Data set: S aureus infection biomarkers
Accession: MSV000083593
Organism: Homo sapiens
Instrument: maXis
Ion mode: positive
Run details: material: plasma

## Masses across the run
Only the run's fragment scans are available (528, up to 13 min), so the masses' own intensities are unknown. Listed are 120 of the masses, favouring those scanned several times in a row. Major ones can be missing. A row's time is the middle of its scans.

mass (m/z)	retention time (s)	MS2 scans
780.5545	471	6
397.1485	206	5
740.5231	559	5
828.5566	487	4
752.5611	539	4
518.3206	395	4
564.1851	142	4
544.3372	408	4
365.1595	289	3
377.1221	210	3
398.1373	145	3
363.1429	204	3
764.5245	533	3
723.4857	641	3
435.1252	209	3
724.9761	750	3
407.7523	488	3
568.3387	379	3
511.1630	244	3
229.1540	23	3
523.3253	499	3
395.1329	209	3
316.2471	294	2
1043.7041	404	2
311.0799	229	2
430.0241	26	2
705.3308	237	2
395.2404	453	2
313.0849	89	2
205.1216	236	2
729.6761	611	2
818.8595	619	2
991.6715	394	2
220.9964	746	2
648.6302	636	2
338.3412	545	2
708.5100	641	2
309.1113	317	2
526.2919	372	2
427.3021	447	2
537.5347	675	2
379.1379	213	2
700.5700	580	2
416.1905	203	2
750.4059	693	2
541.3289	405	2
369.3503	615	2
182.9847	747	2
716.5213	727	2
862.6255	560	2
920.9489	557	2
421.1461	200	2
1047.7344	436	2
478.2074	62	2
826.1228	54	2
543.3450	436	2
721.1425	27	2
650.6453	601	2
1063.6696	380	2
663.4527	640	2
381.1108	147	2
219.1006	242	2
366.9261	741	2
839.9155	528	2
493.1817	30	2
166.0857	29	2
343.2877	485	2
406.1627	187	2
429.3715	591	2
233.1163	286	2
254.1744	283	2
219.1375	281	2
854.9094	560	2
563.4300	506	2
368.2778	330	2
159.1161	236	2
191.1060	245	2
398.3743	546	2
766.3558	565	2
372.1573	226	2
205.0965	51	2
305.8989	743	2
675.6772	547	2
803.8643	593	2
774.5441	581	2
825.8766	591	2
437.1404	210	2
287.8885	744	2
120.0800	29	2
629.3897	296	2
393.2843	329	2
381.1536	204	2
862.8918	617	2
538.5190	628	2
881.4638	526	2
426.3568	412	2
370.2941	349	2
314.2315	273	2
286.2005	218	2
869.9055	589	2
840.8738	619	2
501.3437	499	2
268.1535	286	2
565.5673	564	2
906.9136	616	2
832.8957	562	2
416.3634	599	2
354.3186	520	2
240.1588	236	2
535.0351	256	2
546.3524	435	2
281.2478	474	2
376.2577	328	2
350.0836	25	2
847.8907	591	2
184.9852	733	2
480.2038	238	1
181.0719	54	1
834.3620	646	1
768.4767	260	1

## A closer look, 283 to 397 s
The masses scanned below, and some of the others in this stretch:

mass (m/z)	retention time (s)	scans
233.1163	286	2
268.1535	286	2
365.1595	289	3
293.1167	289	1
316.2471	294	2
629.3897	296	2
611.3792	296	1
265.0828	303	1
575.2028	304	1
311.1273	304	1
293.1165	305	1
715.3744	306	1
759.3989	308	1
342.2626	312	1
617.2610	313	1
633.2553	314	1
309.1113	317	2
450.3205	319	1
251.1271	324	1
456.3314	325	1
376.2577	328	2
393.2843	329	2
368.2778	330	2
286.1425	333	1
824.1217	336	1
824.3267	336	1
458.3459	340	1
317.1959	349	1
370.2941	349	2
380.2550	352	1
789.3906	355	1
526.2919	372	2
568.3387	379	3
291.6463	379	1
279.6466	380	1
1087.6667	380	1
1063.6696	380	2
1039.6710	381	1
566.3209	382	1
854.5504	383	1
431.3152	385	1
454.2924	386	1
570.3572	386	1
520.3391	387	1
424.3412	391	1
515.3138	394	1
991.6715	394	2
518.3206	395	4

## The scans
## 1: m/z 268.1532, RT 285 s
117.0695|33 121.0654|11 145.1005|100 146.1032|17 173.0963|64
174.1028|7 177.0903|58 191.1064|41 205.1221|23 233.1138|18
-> C14H22NO4+; most likely C14H18O4 as [M+NH4]+. No structure assigned. (p = 0.99).
Assigned peaks:
  117.0695 C9H9+
  145.1005 C11H13+
  173.0963 C12H13O+
  177.0903 C11H13O2+ (C3H9NO2 lost)
  191.1064 C12H15O2+ (C2H7NO2 lost)
  205.1221 C13H17O2+ (CH5NO2 lost)
Ranked candidates for C14H18O4 [M+NH4]+:
  COC(=O)C(C)c1ccc(CC(C)C(=O)O)cc1 (in silico): 0.20
  something else: 0.80

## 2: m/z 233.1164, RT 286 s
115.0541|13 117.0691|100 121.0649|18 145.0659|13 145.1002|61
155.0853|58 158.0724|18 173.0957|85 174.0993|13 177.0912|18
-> Appears at about the same time as scan 1, and the two masses fit one molecule, C14H18O4, as [M+NH4]+ there and [M+H-H2O]+ here. So this ion is probably C14H17O3+.
Assigned peaks:
  115.0541 C9H7+
  117.0691 C9H9+
  121.0649 C8H9O+
  145.1002 C11H13+ (C3H4O3 lost)
  155.0853 C12H11+ (C2H6O3 lost)
  158.0724 C11H10O+•
  173.0957 C12H13O+ (C2H4O2 lost)
  177.0912 C11H13O2+ (C3H4O lost)

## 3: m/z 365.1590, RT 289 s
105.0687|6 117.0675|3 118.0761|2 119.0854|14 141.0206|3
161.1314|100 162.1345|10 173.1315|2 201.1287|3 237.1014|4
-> C19H25O7+; most likely C19H24O7 as [M+H]+. No structure assigned. (p = 0.76).
Assigned peaks:
  105.0687 C8H9+
  119.0854 C9H11+
  161.1314 C12H17+
Ranked candidates:
  CC(C)Cc1ccc(C(C)C(=O)OCC(O)C2OC(=O)C(O)=C2O)cc1 as [M+H]+: 0.25
  CC(C)Cc1ccc(C(C)C(=O)OC2OC(C(=O)O)C(O)C(O)C2O)cc1 as [M+H-H2O]+: 0.18
  CC(C)Cc1ccc(C(C)C(=O)OC2C(=O)C(=O)OC2C(O)CO)cc1 as [M+H]+: 0.07
  something else: 0.50

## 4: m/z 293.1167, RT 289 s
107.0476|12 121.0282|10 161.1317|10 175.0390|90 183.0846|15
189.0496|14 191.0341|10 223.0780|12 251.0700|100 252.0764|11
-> The ion is C19H17O3+. This ion alone may not settle the call. (p = 0.91).
Assigned peaks:
  121.0282 C7H5O2+
  175.0390 C10H7O3+
  251.0700 C16H11O3+ (C3H6 lost)
  252.0764 C16H12O3+•

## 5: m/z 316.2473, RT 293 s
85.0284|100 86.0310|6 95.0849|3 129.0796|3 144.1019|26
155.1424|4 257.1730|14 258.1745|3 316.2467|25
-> CAR 10:0, C17H33NO4, [M+H]+; acylcarnitine by its class-specific fragments.
Assigned peaks:
  85.0284 C4H5O2+
  144.1019 C7H14NO2+
  155.1424 C10H19O+
  257.1730 C14H25O4+ (C3H9N lost)
  316.2467 C17H34NO4+ (precursor)

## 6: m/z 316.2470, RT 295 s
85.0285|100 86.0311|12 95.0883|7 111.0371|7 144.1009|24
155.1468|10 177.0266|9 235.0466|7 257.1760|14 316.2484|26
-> acylcarnitine; CAR 10:0; C17H33NO4; [M+H]+. The spectrum gives chain length, not branching or attachment site.
Assigned peaks:
  85.0285 C4H5O2+
  144.1009 C7H14NO2+
  316.2484 C17H34NO4+ (precursor)

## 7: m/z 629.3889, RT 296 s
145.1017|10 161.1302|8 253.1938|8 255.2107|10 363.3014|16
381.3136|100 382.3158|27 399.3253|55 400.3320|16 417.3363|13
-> C33H57O11+; most likely C33H56O11 as [M+H]+. No structure assigned.

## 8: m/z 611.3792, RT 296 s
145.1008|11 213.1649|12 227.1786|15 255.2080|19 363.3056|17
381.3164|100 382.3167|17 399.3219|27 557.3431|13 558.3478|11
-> Appears at about the same time as scan 7, and together they fit one molecule, C33H56O11, as [M+H]+ there and [M+H-H2O]+ here. The ion is then C33H55O10+.

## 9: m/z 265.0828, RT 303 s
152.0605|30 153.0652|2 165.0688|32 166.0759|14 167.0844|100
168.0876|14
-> Ranked ion formulas (unconfirmed): C15H14NaO3+ 0.12.

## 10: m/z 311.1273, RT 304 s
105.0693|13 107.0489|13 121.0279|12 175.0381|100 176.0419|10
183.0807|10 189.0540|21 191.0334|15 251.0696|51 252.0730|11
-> The ion is C19H19O4+. (p = 1.00). Likely class: Coumarins and derivatives.
Assigned peaks:
  105.0693 C8H9+
  107.0489 C7H7O+
  121.0279 C7H5O2+
  175.0381 C10H7O3+
  183.0807 C13H11O+
  189.0540 C11H9O3+
  191.0334 C10H7O4+
  251.0696 C16H11O3+ (C3H8O lost)

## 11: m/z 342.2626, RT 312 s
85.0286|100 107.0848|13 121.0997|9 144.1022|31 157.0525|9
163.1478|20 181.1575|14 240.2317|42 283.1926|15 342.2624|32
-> The ion is C19H36NO4+. (p = 1.00). Likely class: Fatty Acyls.
Assigned peaks:
  85.0286 C4H5O2+
  107.0848 C8H11+
  144.1022 C7H14NO2+
  163.1478 C12H19+
  181.1575 C12H21O+
  240.2317 C15H30NO+
  342.2624 C19H36NO4+ (precursor)

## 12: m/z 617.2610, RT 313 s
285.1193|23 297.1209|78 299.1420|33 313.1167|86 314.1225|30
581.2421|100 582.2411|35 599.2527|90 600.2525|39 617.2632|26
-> Best ion formula, uncertain: C33H37N4O8+. A better scan would help confirm this.

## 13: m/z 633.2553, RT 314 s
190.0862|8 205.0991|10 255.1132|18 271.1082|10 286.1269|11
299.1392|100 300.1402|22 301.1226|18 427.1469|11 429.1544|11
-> Best ion formula, uncertain: C33H37N4O9+. The call may need more than this one scan. (p = 0.55).
Assigned peaks:
  190.0862 C11H12NO2+
  255.1132 C15H15N2O2+
  271.1082 C15H15N2O3+
  286.1269 C13H20NO6+
  299.1392 C17H19N2O3+

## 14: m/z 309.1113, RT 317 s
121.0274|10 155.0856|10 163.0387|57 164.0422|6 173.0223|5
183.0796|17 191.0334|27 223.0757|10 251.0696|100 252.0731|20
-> C19H17O4+; most likely C19H16O4 as [M+H]+. No structure assigned. (p = 1.00).
Assigned peaks:
  121.0274 C7H5O2+
  155.0856 C12H11+
  163.0387 C9H7O3+
  183.0796 C13H11O+
  191.0334 C10H7O4+
  223.0757 C15H11O2+ (C4H6O2 lost)
  251.0696 C16H11O3+ (C3H6O lost)

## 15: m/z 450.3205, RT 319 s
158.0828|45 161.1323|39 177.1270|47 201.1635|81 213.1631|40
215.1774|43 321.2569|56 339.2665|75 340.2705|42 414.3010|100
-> Likely Glycoursodeoxycholic acid, CC(CCC(=O)NCC(=O)O)C1CCC2C3C(O)CC4CC(O)CCC4(C)C3CCC12C (C26H43NO5, [M+H]+). (p = 0.82). Likely class: Steroids and steroid derivatives.
Assigned peaks:
  161.1323 C12H17+
  177.1270 C12H17O+
  201.1635 C15H21+
  213.1631 C16H21+
  215.1774 C16H23+
  321.2569 C24H33+
  339.2665 C24H35O+
  414.3010 C26H40NO3+ (2 H2O lost)
Ranked candidates for C26H43NO5 [M+H]+:
  Glycoursodeoxycholic acid, CC(CCC(=O)NCC(=O)O)C1CCC2C3C(O)CC4CC(O)CCC4(C)C3CCC12C: 0.82
  glycodeoxycholic acid, CC(CCC(=O)NCC(=O)O)C1CCC2C3CCC4CC(O)CCC4(C)C3CC(O)C12C: 0.03
  something else: 0.15

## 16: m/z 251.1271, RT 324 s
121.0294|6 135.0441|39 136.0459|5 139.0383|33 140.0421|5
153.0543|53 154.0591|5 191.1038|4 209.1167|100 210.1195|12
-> The ion is C14H19O4+. This ion alone may not settle the call. (p = 0.91).
Assigned peaks:
  135.0441 C8H7O2+
  139.0383 C7H7O3+
  153.0543 C8H9O3+ (C6H10O lost)
  209.1167 C12H17O3+ (C2H2O lost)

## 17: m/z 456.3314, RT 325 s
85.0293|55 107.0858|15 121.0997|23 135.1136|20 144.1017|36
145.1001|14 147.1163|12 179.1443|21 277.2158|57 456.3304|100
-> acylcarnitine; CAR 18:2;O2; C25H45NO6; [M+H]+.
Assigned peaks:
  107.0858 C8H11+
  144.1017 C7H14NO2+
  145.1001 C11H13+
  147.1163 C11H15+
  277.2158 C18H29O2+
  456.3304 C25H46NO6+ (precursor)

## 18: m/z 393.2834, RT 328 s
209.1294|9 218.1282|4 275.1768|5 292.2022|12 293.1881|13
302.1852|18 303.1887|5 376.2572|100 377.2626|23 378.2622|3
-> [M+NH4]+ of C21H33N3O3; best candidate, uncertain: CC(C)(C)C(=O)Nc1cc(NC(=O)C(C)(C)C)cc(NC(=O)C(C)(C)C)c1. (p = 0.67). Likely class: Benzene and substituted derivatives.
Assigned peaks:
  218.1282 C12H16N3O+
  293.1881 C19H23N3+•
  302.1852 C19H26O3+•
  376.2572 C21H34N3O3+ (NH3 lost)
Ranked candidates for C21H33N3O3 [M+NH4]+:
  CC(C)(C)C(=O)Nc1cc(NC(=O)C(C)(C)C)cc(NC(=O)C(C)(C)C)c1: 0.67
  N-[3,5-bis(2-methylbutanoylamino)phenyl]-2-methylbutanamide, CCC(C)C(=O)Nc1cc(NC(=O)C(C)CC)cc(NC(=O)C(C)CC)c1: 0.05
  something else: 0.28

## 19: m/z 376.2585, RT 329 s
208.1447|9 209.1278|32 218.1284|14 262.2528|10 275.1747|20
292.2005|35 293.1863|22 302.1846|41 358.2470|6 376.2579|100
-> Comes out with scan 18, and the two masses fit one molecule, C21H33N3O3, as [M+NH4]+ there and [M+H]+ here. So this ion is probably C21H34N3O3+.
Assigned peaks:
  208.1447 C11H18N3O+
  209.1278 C11H17N2O2+
  218.1284 C12H16N3O+
  262.2528 C18H32N+
  275.1747 C16H23N2O2+
  292.2005 C16H26N3O2+ (C5H8O lost)
  293.1863 C16H25N2O3+ (C5H9N lost)
  302.1846 C17H24N3O2+ (C4H10O lost)
  358.2470 C21H32N3O2+ (H2O lost)
  376.2579 C21H34N3O3+ (precursor)

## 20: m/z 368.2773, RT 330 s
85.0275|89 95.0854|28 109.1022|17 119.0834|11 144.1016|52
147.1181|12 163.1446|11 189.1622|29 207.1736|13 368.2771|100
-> Level 3: CAR 14:2 | C21H37NO4 | [M+H]+.
Assigned peaks:
  85.0275 C4H5O2+
  95.0854 C7H11+
  144.1016 C7H14NO2+
  189.1622 C14H21+
  207.1736 C14H23O+
  368.2771 C21H38NO4+ (precursor)

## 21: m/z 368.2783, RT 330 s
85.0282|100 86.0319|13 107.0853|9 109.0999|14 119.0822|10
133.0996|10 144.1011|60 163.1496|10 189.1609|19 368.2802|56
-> The ion is C21H38NO4+. (p = 0.98). Likely class: Fatty Acyls. A better scan would help confirm this.
Assigned peaks:
  85.0282 C4H5O2+
  107.0853 C8H11+
  109.0999 C8H13+
  144.1011 C7H14NO2+
  368.2802 C21H38NO4+ (precursor)

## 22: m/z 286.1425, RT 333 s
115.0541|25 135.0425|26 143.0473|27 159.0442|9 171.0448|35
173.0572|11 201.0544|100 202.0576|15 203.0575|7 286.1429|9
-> Piperine, C17H19NO3, [M+H]+, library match (level 2). SMILES c1(C=CC=CC(=O)N2CCCCC2)ccc2c(c1)OCO2. Class: Alkaloids and derivatives.
Assigned peaks:
  115.0541 C9H7+
  159.0442 C10H7O2+
  201.0544 C12H9O3+ (*C(=O)C=CC=Cc1ccc2c(c1)OCO2)
  286.1429 C17H20NO3+ (precursor)

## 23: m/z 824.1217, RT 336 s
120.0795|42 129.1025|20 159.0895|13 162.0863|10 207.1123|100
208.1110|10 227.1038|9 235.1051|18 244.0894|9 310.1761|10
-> Low-mass fragments fit 129.1025 C6H13N2O+, 120.0795 C8H10N+. Often a marker: 120.0795 (phenylalanine immonium); isomers are possible.

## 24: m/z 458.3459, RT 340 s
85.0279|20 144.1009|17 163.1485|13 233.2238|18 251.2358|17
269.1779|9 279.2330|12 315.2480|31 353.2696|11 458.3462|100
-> Lipid: CAR 18:1;O2 (C25H47NO6, [M+H]+).
Assigned peaks:
  85.0279 C4H5O2+
  144.1009 C7H14NO2+
  163.1485 C12H19+
  251.2358 C17H31O+
  353.2696 C24H35NO+•
  458.3462 C25H48NO6+ (precursor)

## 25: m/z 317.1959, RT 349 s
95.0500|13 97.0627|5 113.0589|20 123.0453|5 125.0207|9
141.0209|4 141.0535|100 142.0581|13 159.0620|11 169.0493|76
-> Ranked ion formulas (unconfirmed): C17H25N4O2+ 0.14.

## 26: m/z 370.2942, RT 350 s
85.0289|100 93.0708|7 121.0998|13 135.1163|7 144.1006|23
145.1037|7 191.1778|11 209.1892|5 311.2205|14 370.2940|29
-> [M+H]+ of CAR 14:1, C21H39NO4 (rule-based lipid annotation).
Assigned peaks:
  85.0289 C4H5O2+
  121.0998 C9H13+
  135.1163 C10H15+
  144.1006 C7H14NO2+
  191.1778 C14H23+
  209.1892 C14H25O+
  311.2205 C18H31O4+ (C3H9N lost)
  370.2940 C21H40NO4+ (precursor)

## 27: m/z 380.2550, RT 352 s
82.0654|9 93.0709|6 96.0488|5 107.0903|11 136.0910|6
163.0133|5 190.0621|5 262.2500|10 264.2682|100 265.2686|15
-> The ion is C18H39NO5P+. A better scan would help confirm this.

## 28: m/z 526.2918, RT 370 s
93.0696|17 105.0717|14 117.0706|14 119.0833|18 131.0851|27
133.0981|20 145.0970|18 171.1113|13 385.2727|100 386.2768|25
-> The ion is C27H45NO7P+. (p = 0.96). Likely class: Glycerophospholipids. A better scan would help confirm this.
Assigned peaks:
  93.0696 C7H9+
  131.0851 C10H11+
  385.2727 C25H37O3+

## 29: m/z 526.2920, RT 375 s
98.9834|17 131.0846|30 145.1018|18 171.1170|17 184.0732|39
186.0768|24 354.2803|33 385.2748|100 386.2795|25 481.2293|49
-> The ion is C27H45NO7P+. (p = 1.00). Likely class: Glycerophospholipids.
Assigned peaks:
  98.9834 H4O4P+
  131.0846 C10H11+
  171.1170 C13H15+
  184.0732 C5H15NO4P+

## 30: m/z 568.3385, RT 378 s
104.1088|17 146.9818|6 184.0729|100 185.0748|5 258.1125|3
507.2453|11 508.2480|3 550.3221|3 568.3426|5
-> Likely the lipid LPC 22:6 (C30H50NO7P, [M+H]+). A better scan would help confirm this. (p = 0.79).
Assigned peaks:
  184.0729 C5H15NO4P+
  568.3426 C30H51NO7P+ (precursor)

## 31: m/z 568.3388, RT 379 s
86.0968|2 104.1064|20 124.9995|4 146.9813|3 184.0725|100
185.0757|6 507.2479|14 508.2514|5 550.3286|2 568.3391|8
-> Likely the lipid LPC 22:6 (C30H50NO7P, [M+H]+). (p = 0.83).
Assigned peaks:
  104.1064 C5H14NO+
  124.9995 C2H6O4P+
  184.0725 C5H15NO4P+
  568.3391 C30H51NO7P+ (precursor)

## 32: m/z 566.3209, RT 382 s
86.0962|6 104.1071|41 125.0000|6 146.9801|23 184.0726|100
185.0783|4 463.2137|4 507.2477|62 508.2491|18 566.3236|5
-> The ion is C28H50NNaO7P+. (p = 1.00). Likely class: Glycerophospholipids.
Assigned peaks:
  86.0962 C5H12N+
  104.1071 C5H14NO+
  507.2477 C25H41NaO7P+ (C3H9N lost)
  566.3236 C28H50NNaO7P+ (precursor)

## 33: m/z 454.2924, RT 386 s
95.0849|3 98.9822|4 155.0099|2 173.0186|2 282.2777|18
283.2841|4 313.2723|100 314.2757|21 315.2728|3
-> [M+H]+ of LPE 16:0, C21H44NO7P (rule-based lipid annotation).
Assigned peaks:
  282.2777 C18H36NO+
  313.2723 C19H37O3+

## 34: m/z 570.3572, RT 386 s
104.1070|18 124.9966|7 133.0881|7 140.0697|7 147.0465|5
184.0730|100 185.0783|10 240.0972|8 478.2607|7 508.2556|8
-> lysophosphatidylcholine; LPC 22:5; C30H52NO7P; [M+H]+. Double-bond position and branching are not determined.
Assigned peaks:
  104.1070 C5H14NO+
  140.0697 C7H10NO2+
  184.0730 C5H15NO4P+
  240.0972 C8H19NO5P+

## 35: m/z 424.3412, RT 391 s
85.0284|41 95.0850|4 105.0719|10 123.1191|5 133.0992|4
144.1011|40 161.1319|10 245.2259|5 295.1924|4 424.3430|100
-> The ion is C25H46NO4+. (p = 0.99). Likely class: Fatty Acyls.
Assigned peaks:
  85.0284 C4H5O2+
  95.0850 C7H11+
  144.1011 C7H14NO2+
  161.1319 C12H17+
  245.2259 C18H29+
  424.3430 C25H46NO4+ (precursor)

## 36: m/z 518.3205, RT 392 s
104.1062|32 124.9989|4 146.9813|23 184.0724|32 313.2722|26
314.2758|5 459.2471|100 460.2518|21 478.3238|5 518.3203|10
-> C24H50NO7P, [M+Na]+: LPC 16:0 or an isomer (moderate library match). (lysophosphatidylcholine).
Assigned peaks:
  104.1062 C5H14NO+
  146.9813 C2H5NaO4P+
  313.2722 C19H37O3+
  459.2471 C21H41NaO7P+ (C3H9N lost)
  518.3203 C24H50NNaO7P+ (precursor)

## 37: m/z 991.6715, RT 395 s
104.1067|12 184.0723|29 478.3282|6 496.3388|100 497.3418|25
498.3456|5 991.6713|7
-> Appears at about the same time as scan 36, and the two masses fit one molecule, C24H50NO7P, as [M+Na]+ there and [2M+H]+ here. That would make the ion C48H101N2O14P2+.
Assigned peaks:
  104.1067 C5H14NO+
  184.0723 C5H15NO4P+
  991.6713 C48H101N2O14P2+ (precursor)

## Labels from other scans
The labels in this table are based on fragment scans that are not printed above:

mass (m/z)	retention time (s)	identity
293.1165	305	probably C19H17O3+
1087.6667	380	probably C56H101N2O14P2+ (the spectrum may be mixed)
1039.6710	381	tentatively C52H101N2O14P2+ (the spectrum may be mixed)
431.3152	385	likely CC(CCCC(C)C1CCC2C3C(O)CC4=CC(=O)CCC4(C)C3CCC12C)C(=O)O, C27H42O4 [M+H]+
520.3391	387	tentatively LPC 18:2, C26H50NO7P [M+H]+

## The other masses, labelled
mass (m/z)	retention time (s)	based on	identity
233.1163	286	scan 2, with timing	probably [M+H-H2O]+ of the molecule that gives 268.1535 (C14H18O4)
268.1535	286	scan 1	probably C14H18O4 [M+NH4]+
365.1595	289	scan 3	probably C19H24O7 [M+H]+
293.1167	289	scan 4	probably C19H17O3+
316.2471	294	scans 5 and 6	CAR 10:0, C17H33NO4 [M+H]+
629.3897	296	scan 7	probably C33H56O11 [M+H]+
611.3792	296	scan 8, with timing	probably [M+H-H2O]+ of the molecule that gives 629.3897 (C33H56O11)
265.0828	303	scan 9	no label
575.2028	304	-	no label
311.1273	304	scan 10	C19H19O4+
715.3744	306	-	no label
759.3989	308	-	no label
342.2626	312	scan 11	C19H36NO4+
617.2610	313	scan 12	tentatively C33H37N4O8+
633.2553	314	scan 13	tentatively C33H37N4O9+
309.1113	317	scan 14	probably C19H16O4 [M+H]+
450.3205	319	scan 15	likely Glycoursodeoxycholic acid, C26H43NO5 [M+H]+
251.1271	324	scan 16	probably C14H19O4+
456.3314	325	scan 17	CAR 18:2;O2, C25H45NO6 [M+H]+
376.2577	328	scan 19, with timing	probably [M+H]+ of the molecule that gives 393.2843 (C21H33N3O3), usually a lab contaminant
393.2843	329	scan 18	tentatively CC(C)(C)C(=O)Nc1cc(NC(=O)C(C)(C)C)cc(NC(=O)C(C)(C)C)c1, C21H33N3O3 [M+NH4]+, usually a lab contaminant
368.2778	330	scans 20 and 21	CAR 14:2, C21H37NO4 [M+H]+
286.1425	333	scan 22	putatively Piperine, C17H19NO3 [M+H]+
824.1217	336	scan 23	no label
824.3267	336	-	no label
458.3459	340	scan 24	CAR 18:1;O2, C25H47NO6 [M+H]+
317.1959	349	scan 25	no label
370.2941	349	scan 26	CAR 14:1, C21H39NO4 [M+H]+
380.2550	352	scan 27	probably C18H39NO5P+
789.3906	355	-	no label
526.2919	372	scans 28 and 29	probably C27H45NO7P+
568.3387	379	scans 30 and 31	likely LPC 22:6, C30H50NO7P [M+H]+
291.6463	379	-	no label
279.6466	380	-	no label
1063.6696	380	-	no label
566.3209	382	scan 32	C28H50NNaO7P+
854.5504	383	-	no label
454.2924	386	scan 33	LPE 16:0, C21H44NO7P [M+H]+
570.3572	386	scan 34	LPC 22:5, C30H52NO7P [M+H]+
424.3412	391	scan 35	C25H46NO4+
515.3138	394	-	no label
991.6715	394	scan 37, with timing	probably [2M+H]+ of the molecule that gives 518.3206 (tentatively LPC 16:0 or an isomer)
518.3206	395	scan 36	tentatively LPC 16:0 or an isomer, C24H50NO7P [M+Na]+

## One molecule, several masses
- At 286 s, 2 masses probably come from one molecule, C14H18O4: 268.1535 [M+NH4]+ and 233.1163 [M+H-H2O]+.
- At 296 s, 2 masses probably come from one molecule, C33H56O11: 629.3897 [M+H]+ and 611.3792 [M+H-H2O]+.
- At 329 s, 2 masses probably come from one molecule, tentatively CC(C)(C)C(=O)Nc1cc(NC(=O)C(C)(C)C)cc(NC(=O)C(C)(C)C)c1 (C21H33N3O3), usually a lab contaminant: 393.2843 [M+NH4]+ and 376.2577 [M+H]+.
- At 395 s, 2 masses probably come from one molecule, tentatively LPC 16:0 or an isomer (C24H50NO7P): 518.3206 [M+Na]+ and 991.6715 [2M+H]+.